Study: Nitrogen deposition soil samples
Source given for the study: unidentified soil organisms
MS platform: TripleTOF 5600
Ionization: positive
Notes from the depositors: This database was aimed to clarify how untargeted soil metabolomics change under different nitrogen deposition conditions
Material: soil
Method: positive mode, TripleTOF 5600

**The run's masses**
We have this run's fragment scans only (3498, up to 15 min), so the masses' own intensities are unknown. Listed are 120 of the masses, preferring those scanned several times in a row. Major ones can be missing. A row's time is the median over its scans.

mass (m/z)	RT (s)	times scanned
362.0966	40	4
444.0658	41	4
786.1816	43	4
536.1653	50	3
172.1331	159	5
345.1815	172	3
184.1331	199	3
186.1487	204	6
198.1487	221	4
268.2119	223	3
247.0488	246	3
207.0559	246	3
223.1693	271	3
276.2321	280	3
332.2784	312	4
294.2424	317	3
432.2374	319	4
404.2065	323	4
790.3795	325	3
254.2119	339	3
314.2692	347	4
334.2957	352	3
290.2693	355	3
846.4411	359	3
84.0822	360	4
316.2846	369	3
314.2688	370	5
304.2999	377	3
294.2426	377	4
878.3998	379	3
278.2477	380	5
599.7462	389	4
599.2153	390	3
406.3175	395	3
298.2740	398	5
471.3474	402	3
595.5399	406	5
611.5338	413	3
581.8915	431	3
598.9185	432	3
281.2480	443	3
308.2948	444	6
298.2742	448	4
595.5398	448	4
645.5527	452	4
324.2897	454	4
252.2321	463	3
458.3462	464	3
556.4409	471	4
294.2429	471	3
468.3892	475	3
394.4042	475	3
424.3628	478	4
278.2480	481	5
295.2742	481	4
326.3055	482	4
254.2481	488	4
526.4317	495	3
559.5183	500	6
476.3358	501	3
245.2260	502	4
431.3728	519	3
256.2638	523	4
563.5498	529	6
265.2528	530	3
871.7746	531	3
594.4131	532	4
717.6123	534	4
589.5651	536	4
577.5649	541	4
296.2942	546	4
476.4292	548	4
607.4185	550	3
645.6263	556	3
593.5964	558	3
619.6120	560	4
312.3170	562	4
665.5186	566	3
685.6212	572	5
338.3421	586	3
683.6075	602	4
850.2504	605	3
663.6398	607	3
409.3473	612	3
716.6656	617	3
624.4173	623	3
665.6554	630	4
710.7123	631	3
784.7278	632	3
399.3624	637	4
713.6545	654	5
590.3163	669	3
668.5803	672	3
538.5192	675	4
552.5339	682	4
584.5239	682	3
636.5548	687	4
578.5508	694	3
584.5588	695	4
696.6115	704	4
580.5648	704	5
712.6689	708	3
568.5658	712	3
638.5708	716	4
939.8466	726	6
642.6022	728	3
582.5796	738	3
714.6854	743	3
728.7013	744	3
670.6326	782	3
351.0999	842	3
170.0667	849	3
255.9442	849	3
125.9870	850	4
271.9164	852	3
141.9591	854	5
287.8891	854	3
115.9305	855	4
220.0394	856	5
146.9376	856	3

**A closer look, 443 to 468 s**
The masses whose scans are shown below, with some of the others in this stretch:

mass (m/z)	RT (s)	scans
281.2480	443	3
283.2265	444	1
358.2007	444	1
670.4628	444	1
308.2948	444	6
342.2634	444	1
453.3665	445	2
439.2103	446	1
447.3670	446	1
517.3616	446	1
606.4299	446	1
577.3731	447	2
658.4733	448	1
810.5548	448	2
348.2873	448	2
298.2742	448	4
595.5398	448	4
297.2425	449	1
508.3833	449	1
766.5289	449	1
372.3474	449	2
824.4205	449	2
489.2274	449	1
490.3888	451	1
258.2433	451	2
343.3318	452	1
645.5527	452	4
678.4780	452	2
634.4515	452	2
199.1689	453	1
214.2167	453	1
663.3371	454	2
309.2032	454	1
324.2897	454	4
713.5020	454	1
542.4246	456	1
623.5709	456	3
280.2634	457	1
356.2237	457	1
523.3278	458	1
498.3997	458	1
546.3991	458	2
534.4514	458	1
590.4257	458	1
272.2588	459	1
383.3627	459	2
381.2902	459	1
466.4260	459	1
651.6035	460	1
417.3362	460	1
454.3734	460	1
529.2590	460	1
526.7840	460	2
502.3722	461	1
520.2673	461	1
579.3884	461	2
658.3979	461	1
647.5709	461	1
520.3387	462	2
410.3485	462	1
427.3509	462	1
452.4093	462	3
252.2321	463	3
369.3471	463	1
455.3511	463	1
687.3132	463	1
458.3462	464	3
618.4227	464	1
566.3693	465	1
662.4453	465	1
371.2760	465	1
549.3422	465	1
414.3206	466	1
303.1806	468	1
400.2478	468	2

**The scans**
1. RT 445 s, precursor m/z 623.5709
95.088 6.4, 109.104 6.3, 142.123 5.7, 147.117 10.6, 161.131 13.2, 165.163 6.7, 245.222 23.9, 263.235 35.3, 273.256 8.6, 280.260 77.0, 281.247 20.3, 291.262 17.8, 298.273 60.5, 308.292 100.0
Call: Fragments with one fitting formula: 147.117 C11H15+.

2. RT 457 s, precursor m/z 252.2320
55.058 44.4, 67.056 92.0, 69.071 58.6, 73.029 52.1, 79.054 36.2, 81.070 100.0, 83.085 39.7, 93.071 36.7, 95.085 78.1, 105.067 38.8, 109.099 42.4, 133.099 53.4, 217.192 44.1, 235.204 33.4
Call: The ion is C16H30NO+. Estimated probability 1.00.
Assigned peaks: 67.056 C5H7+ | 69.071 C5H9+ | 79.054 C6H7+ | 81.070 C6H9+ | 83.085 C6H11+ | 93.071 C7H9+ | 95.085 C7H11+ | 235.204 C16H27O+

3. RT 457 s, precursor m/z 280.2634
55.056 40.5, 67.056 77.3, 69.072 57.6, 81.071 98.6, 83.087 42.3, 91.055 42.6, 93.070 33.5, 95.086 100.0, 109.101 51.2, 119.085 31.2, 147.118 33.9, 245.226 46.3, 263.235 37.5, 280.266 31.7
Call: A weak lead: FA 18:2 amide, C18H33NO, [M+H]+. Estimated probability 0.66.
Assigned peaks: 81.071 C6H9+ | 83.087 C6H11+ | 91.055 C7H7+ | 93.070 C7H9+ | 95.086 C7H11+ | 109.101 C8H13+ | 119.085 C9H11+ | 147.118 C11H15+ | 245.226 C18H29+ | 263.235 C18H31O+ | 280.266 C18H34NO+ (precursor)

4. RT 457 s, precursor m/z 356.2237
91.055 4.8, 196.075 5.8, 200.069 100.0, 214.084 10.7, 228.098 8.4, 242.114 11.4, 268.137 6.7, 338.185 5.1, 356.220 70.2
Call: Tentative composition C22H30NO3+. A better scan would help confirm this. Estimated probability 0.77.
Assigned peaks: 91.055 C7H7+ | 196.075 C13H10NO+ | 200.069 C12H10NO2+ | 356.220 C22H30NO3+ (precursor)

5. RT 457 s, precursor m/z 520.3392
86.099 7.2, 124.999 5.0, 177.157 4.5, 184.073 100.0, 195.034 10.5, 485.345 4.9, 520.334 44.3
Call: Likely the lipid LPC 18:2 (C26H50NO7P, [M+H]+). Estimated probability 0.82.
Assigned peaks: 124.999 C2H6O4P+ | 184.073 C5H15NO4P+ | 520.334 C26H51NO7P+ (precursor)

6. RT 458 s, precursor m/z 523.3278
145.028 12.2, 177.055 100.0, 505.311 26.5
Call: The ion is C29H47O8+. Estimated probability 0.97.
Assigned peaks: 145.028 C9H5O2+ | 177.055 C10H9O3+
Possible structures for C29H46O8 [M+H]+ (probability): COc1cc(C=CC(=O)OCCCCCCCCCCCCCCCC(=O)OC(CO)CO)ccc1O 0.15 | COc1cc(C=CC(=O)OCCCCCCCCCCCCCCCC(=O)OCC(O)CO)ccc1O (in silico) 0.06 | not listed 0.79

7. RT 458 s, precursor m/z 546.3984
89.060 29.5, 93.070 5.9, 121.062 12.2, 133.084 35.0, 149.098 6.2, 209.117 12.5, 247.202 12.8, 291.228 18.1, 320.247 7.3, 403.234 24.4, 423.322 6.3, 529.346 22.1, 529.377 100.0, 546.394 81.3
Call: Tentatively CCCCCCCCCc1ccc(OCCOCCOCCOCCOCCOCCOCCO)cc1 or a related isomer (C29H52O8, [M+NH4]+). A better scan would help confirm this. Estimated probability 0.50.
Assigned peaks: 93.070 C7H9+ | 209.117 C12H17O3+ | 403.234 C20H35O8+ | 529.377 C29H53O8+ | 546.394 C29H56NO8+ (precursor)
Possible structures for C29H52O8 [M+NH4]+ (probability): CCCCCCCCCc1ccc(OCCOCCOCCOCCOCCOCCOCCO)cc1 0.33 | CCCCCCC(C)(C)c1ccc(OCCOCCOCCOCCOCCOCCOCCO)cc1 0.20 | CCC(C)CCC(CC)c1ccc(OCCOCCOCCOCCOCCOCCOCCO)cc1 0.03 | not listed 0.44

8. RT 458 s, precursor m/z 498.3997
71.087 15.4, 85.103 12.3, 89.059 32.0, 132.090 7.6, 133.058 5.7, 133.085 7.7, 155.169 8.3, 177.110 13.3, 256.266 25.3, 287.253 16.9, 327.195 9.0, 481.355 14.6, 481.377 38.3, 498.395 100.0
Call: The ion is C25H56NO8+. A better scan would help confirm this.

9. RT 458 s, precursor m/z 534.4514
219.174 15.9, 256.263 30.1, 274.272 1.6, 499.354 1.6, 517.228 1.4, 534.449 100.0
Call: Tentative composition C33H60NO4+. Estimated probability 0.52.
Assigned peaks: 219.174 C15H23O+ | 256.263 C16H34NO+ | 274.272 C16H36NO2+ | 534.449 C33H60NO4+ (precursor)
Possible structures for C33H59NO4 [M+H]+ (probability): CCCCCCCCCCCCN(CCO)CCOC(=O)CCc1cc(C(C)(C)C)c(O)c(C(C)(C)C)c1 (in silico) 0.13 | not listed 0.87

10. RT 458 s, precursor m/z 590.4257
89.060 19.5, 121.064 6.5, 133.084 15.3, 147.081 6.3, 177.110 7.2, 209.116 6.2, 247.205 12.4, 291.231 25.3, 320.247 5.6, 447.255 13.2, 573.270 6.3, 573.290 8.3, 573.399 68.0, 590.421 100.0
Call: Likely formula C31H56O9 ([M+NH4]+, ion C31H60NO9+). Estimated probability 0.74.
Assigned peaks: 121.064 C8H9O+ | 147.081 C10H11O+ | 209.116 C12H17O3+ | 247.205 C17H27O+ | 291.231 C19H31O2+ | 447.255 C22H39O9+ | 573.399 C31H57O9+ | 590.421 C31H60NO9+ (precursor)
Possible structures for C31H56O9 [M+NH4]+ (probability): CCCCCCC(C)(C)c1ccc(OCCOCCOCCOCCOCCOCCOCCOCCO)cc1 0.19 | CCCCCCCCCc1ccc(OCCOCCOCCOCCOCCOCCOCCOCCO)cc1 0.18 | not listed 0.63

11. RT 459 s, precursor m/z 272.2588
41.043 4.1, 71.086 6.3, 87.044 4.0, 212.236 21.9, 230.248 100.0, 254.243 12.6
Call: Tentatively N-dodecyl-N-(2-hydroxyethyl)acetamide, CCCCCCCCCCCCN(CCO)C(C)=O or a related isomer (C16H33NO2, [M+H]+). Estimated probability 0.68.
Assigned peaks: 71.086 C5H11+ | 87.044 C4H7O2+ | 212.236 C14H30N+ | 230.248 C14H32NO+

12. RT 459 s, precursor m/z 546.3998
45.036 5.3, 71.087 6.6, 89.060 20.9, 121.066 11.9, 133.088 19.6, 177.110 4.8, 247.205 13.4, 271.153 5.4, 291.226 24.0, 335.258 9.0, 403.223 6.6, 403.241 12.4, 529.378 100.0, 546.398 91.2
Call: The ion is C29H56NO8+. A better scan would help confirm this.

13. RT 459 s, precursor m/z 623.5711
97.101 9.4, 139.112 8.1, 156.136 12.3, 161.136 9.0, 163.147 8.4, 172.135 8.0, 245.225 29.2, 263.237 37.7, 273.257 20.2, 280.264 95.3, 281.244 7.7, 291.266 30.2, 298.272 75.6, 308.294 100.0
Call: Fragments with one fitting formula: 172.135 C9H18NO2+, 97.101 C7H13+.

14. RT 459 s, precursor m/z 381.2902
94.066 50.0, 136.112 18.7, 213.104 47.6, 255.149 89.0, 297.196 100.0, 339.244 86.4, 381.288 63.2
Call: Tentatively 1,3-bis[2,6-di(propan-2-yl)phenyl]urea, CC(C)c1cccc(C(C)C)c1NC(=O)Nc1c(C(C)C)cccc1C(C)C or a related isomer (C25H36N2O, [M+H]+). Estimated probability 0.52. Likely class: Benzene and substituted derivatives.
Assigned peaks: 94.066 C6H8N+ | 136.112 C9H14N+ | 213.104 C13H13N2O+ | 255.149 C16H19N2O+ | 297.196 C19H25N2O+ | 339.244 C22H31N2O+ | 381.288 C25H37N2O+ (precursor)
Possible structures for C25H36N2O [M+H]+ (probability): 1,3-bis[2,6-di(propan-2-yl)phenyl]urea, CC(C)c1cccc(C(C)C)c1NC(=O)Nc1c(C(C)C)cccc1C(C)C 0.37 | not listed 0.63

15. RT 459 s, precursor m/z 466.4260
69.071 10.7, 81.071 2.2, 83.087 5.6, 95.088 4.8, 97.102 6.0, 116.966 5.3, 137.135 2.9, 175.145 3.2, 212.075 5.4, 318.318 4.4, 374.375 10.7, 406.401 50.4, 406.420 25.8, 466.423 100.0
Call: Tentative formulas, best first: C29H56NO3+ 0.77. The first would be C29H55NO3 as [M+H]+. If C29H56NO3+: fragments: 406.401 C27H52NO+, 374.375 C26H48N+, 318.318 C22H40N+, 97.102 C7H13+, 83.087 C6H11+.

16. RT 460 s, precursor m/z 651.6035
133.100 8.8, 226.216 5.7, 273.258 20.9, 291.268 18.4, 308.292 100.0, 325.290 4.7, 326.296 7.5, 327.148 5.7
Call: Tentative composition C40H79N2O4+. Estimated probability 0.86.
Assigned peaks: 133.100 C10H13+ | 226.216 C14H28NO+ | 273.258 C20H33+ | 291.268 C20H35O+ | 308.292 C20H38NO+ | 325.290 C24H37+

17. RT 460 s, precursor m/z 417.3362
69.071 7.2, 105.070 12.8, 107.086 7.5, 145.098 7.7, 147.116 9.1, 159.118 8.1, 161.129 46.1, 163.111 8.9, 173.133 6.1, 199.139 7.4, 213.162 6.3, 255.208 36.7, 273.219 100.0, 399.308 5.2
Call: The ion is C27H45O3+. Possibly formed in the source. Estimated probability 0.97.
Assigned peaks: 69.071 C5H9+ | 105.070 C8H9+ | 107.086 C8H11+ | 147.116 C11H15+ | 163.111 C11H15O+ | 173.133 C13H17+ | 273.219 C19H29O+

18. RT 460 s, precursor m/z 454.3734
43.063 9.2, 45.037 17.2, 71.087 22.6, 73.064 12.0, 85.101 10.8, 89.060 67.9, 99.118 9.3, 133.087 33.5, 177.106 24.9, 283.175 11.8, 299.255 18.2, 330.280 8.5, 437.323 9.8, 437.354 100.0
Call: The ion is C23H52NO7+. A better scan would help confirm this. Some main peaks are unassigned, so the spectrum may be mixed.

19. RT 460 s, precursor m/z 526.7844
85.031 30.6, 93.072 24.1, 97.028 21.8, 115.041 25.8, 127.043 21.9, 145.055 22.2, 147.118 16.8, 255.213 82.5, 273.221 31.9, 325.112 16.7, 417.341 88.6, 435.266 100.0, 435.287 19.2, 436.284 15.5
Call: Fragments with one fitting formula: 147.118 C11H15+.

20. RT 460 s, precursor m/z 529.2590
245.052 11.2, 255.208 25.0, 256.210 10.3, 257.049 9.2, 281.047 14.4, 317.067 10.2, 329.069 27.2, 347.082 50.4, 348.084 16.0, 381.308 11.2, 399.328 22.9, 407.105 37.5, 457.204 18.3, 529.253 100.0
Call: Unassigned.

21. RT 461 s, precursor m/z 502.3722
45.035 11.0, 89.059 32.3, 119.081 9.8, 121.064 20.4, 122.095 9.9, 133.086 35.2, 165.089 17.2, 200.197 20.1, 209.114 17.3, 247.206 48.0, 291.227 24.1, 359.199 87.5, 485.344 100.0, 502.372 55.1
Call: Likely formula C27H48O7 ([M+NH4]+, ion C27H52NO7+). A better scan would help confirm this. Estimated probability 0.79.
Assigned peaks: 121.064 C8H9O+ | 247.206 C17H27O+ | 485.344 C27H49O7+ | 502.372 C27H52NO7+ (precursor)
Possible structures for C27H48O7 [M+NH4]+ (probability): CCCCCCC(C)(C)c1ccc(OCCOCCOCCOCCOCCOCCO)cc1 0.36 | not listed 0.64

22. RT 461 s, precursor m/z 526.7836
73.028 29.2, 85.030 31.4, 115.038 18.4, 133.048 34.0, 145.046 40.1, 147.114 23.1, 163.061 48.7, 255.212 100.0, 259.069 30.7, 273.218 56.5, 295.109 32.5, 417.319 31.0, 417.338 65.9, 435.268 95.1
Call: Fragments with one fitting formula: 85.030 C4H5O2+, 73.028 C3H5O2+.

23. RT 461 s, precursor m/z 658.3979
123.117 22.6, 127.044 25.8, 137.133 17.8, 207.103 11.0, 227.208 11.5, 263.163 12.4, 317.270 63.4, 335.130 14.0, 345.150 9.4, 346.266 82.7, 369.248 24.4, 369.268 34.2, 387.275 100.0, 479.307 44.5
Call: Fragments with one fitting formula: 137.133 C10H17+, 123.117 C9H15+.

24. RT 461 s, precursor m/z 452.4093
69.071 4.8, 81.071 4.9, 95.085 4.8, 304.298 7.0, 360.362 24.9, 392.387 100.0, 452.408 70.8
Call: Likely formula C28H53NO3 ([M+H]+, ion C28H54NO3+). Estimated probability 0.74.
Assigned peaks: 81.071 C6H9+ | 95.085 C7H11+ | 304.298 C21H38N+ | 360.362 C25H46N+ | 392.387 C26H50NO+ | 452.408 C28H54NO3+ (precursor)

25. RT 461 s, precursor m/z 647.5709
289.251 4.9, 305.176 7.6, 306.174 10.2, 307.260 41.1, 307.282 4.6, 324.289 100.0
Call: Tentative composition C40H75N2O4+. Estimated probability 0.82.
Assigned peaks: 289.251 C20H33O+ | 305.176 C18H25O4+ | 307.260 C15H35N2O4+ | 324.289 C20H38NO2+

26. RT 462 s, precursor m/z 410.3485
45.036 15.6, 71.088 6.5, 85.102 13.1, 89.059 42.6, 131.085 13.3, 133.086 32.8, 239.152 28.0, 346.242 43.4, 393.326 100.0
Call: The ion is C21H48NO6+. A better scan would help confirm this.

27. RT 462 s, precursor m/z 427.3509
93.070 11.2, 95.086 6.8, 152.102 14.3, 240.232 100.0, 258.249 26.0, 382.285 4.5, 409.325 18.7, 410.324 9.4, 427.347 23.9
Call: Tentative composition C24H47N2O4+. Estimated probability 0.78.
Assigned peaks: 93.070 C7H9+ | 95.086 C7H11+ | 240.232 C15H30NO+ | 410.324 C24H44NO4+

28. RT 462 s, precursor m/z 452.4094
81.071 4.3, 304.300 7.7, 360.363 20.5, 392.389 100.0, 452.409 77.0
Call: Likely formula C28H53NO3 ([M+H]+, ion C28H54NO3+). Estimated probability 0.74.
Assigned peaks: 81.071 C6H9+ | 304.300 C21H38N+ | 360.363 C25H46N+ | 392.389 C26H50NO+ | 452.409 C28H54NO3+ (precursor)

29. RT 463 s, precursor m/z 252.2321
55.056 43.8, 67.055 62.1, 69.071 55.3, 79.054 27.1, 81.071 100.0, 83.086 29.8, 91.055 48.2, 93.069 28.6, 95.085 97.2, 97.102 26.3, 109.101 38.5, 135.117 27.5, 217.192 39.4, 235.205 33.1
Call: The ion is C16H30NO+. Estimated probability 1.00.
Assigned peaks: 67.055 C5H7+ | 69.071 C5H9+ | 79.054 C6H7+ | 81.071 C6H9+ | 83.086 C6H11+ | 91.055 C7H7+ | 93.069 C7H9+ | 95.085 C7H11+ | 97.102 C7H13+ | 109.101 C8H13+ | 135.117 C10H15+ | 235.205 C16H27O+

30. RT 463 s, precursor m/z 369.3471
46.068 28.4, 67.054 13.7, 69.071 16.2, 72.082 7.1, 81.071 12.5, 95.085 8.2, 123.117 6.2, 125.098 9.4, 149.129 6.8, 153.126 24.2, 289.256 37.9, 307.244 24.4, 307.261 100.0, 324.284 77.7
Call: The ion is C22H45N2O2+. A better scan would help confirm this. Some main peaks are unassigned, so the spectrum may be mixed.

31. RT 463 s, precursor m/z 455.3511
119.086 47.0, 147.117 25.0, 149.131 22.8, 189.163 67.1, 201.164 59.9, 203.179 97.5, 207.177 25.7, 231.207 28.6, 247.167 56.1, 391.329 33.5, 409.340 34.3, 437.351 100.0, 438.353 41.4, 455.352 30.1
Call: The ion is C30H47O3+. Estimated probability 0.99.
Assigned peaks: 119.086 C9H11+ | 147.117 C11H15+ | 189.163 C14H21+ | 201.164 C15H21+ | 203.179 C15H23+ | 247.167 C16H23O2+ | 455.352 C30H47O3+ (precursor)
Possible structures (probability): 3-Hydroxy-11-ursen-28,13-olide, CC1CCC23CCC4(C)C5(C)CCC6C(C)(C)C(O)CCC6(C)C5C=CC4(OC2=O)C3C1C as [M+H]+ 0.20 | Corosolic acid, CC1CCC2(C(=O)O)CCC3(C)C(=CCC4C5(C)CC(O)C(O)C(C)(C)C5CCC43C)C2C1C as [M+H-H2O]+ 0.05 | not listed 0.75

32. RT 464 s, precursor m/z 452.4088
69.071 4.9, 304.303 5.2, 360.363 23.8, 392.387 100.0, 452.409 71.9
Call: Likely formula C28H53NO3 ([M+H]+, ion C28H54NO3+). Estimated probability 0.74.
Assigned peaks: 69.071 C5H9+ | 360.363 C25H46N+ | 392.387 C26H50NO+ | 452.409 C28H54NO3+ (precursor)

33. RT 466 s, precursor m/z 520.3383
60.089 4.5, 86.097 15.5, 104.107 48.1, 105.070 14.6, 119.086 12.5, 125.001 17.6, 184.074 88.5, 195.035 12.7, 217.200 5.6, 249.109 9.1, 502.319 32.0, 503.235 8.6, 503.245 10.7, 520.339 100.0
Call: Fragments are those of a lysophosphatidylcholine. Mass fits LPC 18:2, C26H50NO7P, as [M+H]+. Double-bond position and branching are not determined.
Assigned peaks: 86.097 C5H12N+ | 104.107 C5H14NO+ | 105.070 C8H9+ | 119.086 C9H11+ | 125.001 C2H6O4P+ | 184.074 C5H15NO4P+ | 520.339 C26H51NO7P+ (precursor)

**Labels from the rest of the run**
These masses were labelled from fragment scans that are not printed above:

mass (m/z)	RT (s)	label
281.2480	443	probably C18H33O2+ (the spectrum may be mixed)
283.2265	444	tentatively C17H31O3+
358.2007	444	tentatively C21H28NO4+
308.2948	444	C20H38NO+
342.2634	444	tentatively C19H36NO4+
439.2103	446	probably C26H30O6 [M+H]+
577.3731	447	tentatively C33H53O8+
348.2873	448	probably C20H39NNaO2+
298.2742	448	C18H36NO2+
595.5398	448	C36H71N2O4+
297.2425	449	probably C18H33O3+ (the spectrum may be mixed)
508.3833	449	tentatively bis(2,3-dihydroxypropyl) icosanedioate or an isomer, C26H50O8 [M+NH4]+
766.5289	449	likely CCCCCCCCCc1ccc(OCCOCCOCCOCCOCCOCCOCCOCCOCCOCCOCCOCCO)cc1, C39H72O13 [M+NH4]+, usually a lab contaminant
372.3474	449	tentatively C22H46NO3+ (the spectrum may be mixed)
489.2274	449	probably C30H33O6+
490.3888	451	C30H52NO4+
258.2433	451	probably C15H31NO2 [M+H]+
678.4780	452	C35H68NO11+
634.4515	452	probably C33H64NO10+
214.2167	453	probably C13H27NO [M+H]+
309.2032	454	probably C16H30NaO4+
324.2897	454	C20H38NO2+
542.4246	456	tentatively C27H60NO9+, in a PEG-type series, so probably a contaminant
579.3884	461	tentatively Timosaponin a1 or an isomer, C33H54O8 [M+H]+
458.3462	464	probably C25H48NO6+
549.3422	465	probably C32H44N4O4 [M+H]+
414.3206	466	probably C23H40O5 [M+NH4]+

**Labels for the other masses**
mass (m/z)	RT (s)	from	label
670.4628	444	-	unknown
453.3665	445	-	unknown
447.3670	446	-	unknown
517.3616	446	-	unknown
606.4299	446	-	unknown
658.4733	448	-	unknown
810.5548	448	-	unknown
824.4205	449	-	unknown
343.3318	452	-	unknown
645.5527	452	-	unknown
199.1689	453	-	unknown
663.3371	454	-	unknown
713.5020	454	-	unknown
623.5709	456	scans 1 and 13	unknown
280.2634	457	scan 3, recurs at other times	tentatively FA 18:2 amide, C18H33NO [M+H]+ (perhaps background, or a peak's tail)
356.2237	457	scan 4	tentatively C22H30NO3+
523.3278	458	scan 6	C29H47O8+
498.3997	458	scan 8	probably C25H56NO8+, in a PEG-type series, so probably a contaminant
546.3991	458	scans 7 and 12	tentatively CCCCCCCCCc1ccc(OCCOCCOCCOCCOCCOCCOCCO)cc1 or an isomer, C29H52O8 [M+NH4]+, usually a lab contaminant
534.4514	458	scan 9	tentatively C33H60NO4+
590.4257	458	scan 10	probably C31H56O9 [M+NH4]+
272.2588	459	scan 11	tentatively N-dodecyl-N-(2-hydroxyethyl)acetamide or an isomer, C16H33NO2 [M+H]+, usually a lab contaminant
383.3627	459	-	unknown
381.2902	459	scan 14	tentatively 1,3-bis[2,6-di(propan-2-yl)phenyl]urea or an isomer, C25H36N2O [M+H]+, usually a lab contaminant
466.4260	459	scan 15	unknown
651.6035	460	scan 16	tentatively C40H79N2O4+
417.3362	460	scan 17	probably C27H45O3+
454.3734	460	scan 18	probably C23H52NO7+ (the spectrum may be mixed), in a PEG-type series, so probably a contaminant
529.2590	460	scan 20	unknown
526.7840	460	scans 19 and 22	unknown
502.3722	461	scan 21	probably C27H48O7 [M+NH4]+
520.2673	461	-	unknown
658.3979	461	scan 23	unknown
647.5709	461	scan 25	tentatively C40H75N2O4+
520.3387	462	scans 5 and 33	likely LPC 18:2, C26H50NO7P [M+H]+
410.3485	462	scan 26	probably C21H48NO6+, in a PEG-type series, so probably a contaminant
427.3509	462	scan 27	tentatively C24H47N2O4+
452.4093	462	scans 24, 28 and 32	probably C28H53NO3 [M+H]+
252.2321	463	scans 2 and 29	C16H30NO+
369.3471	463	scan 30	probably C22H45N2O2+ (the spectrum may be mixed)
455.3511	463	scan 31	C30H47O3+
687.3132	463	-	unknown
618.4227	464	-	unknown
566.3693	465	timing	probably [M+NH4]+ of the molecule that gives 549.3422 (C32H44N4O4)
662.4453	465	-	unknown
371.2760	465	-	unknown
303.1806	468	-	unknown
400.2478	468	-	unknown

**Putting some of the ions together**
- At 465 s, 2 masses probably come from one molecule, C32H44N4O4: 549.3422 [M+H]+ and 566.3693 [M+NH4]+.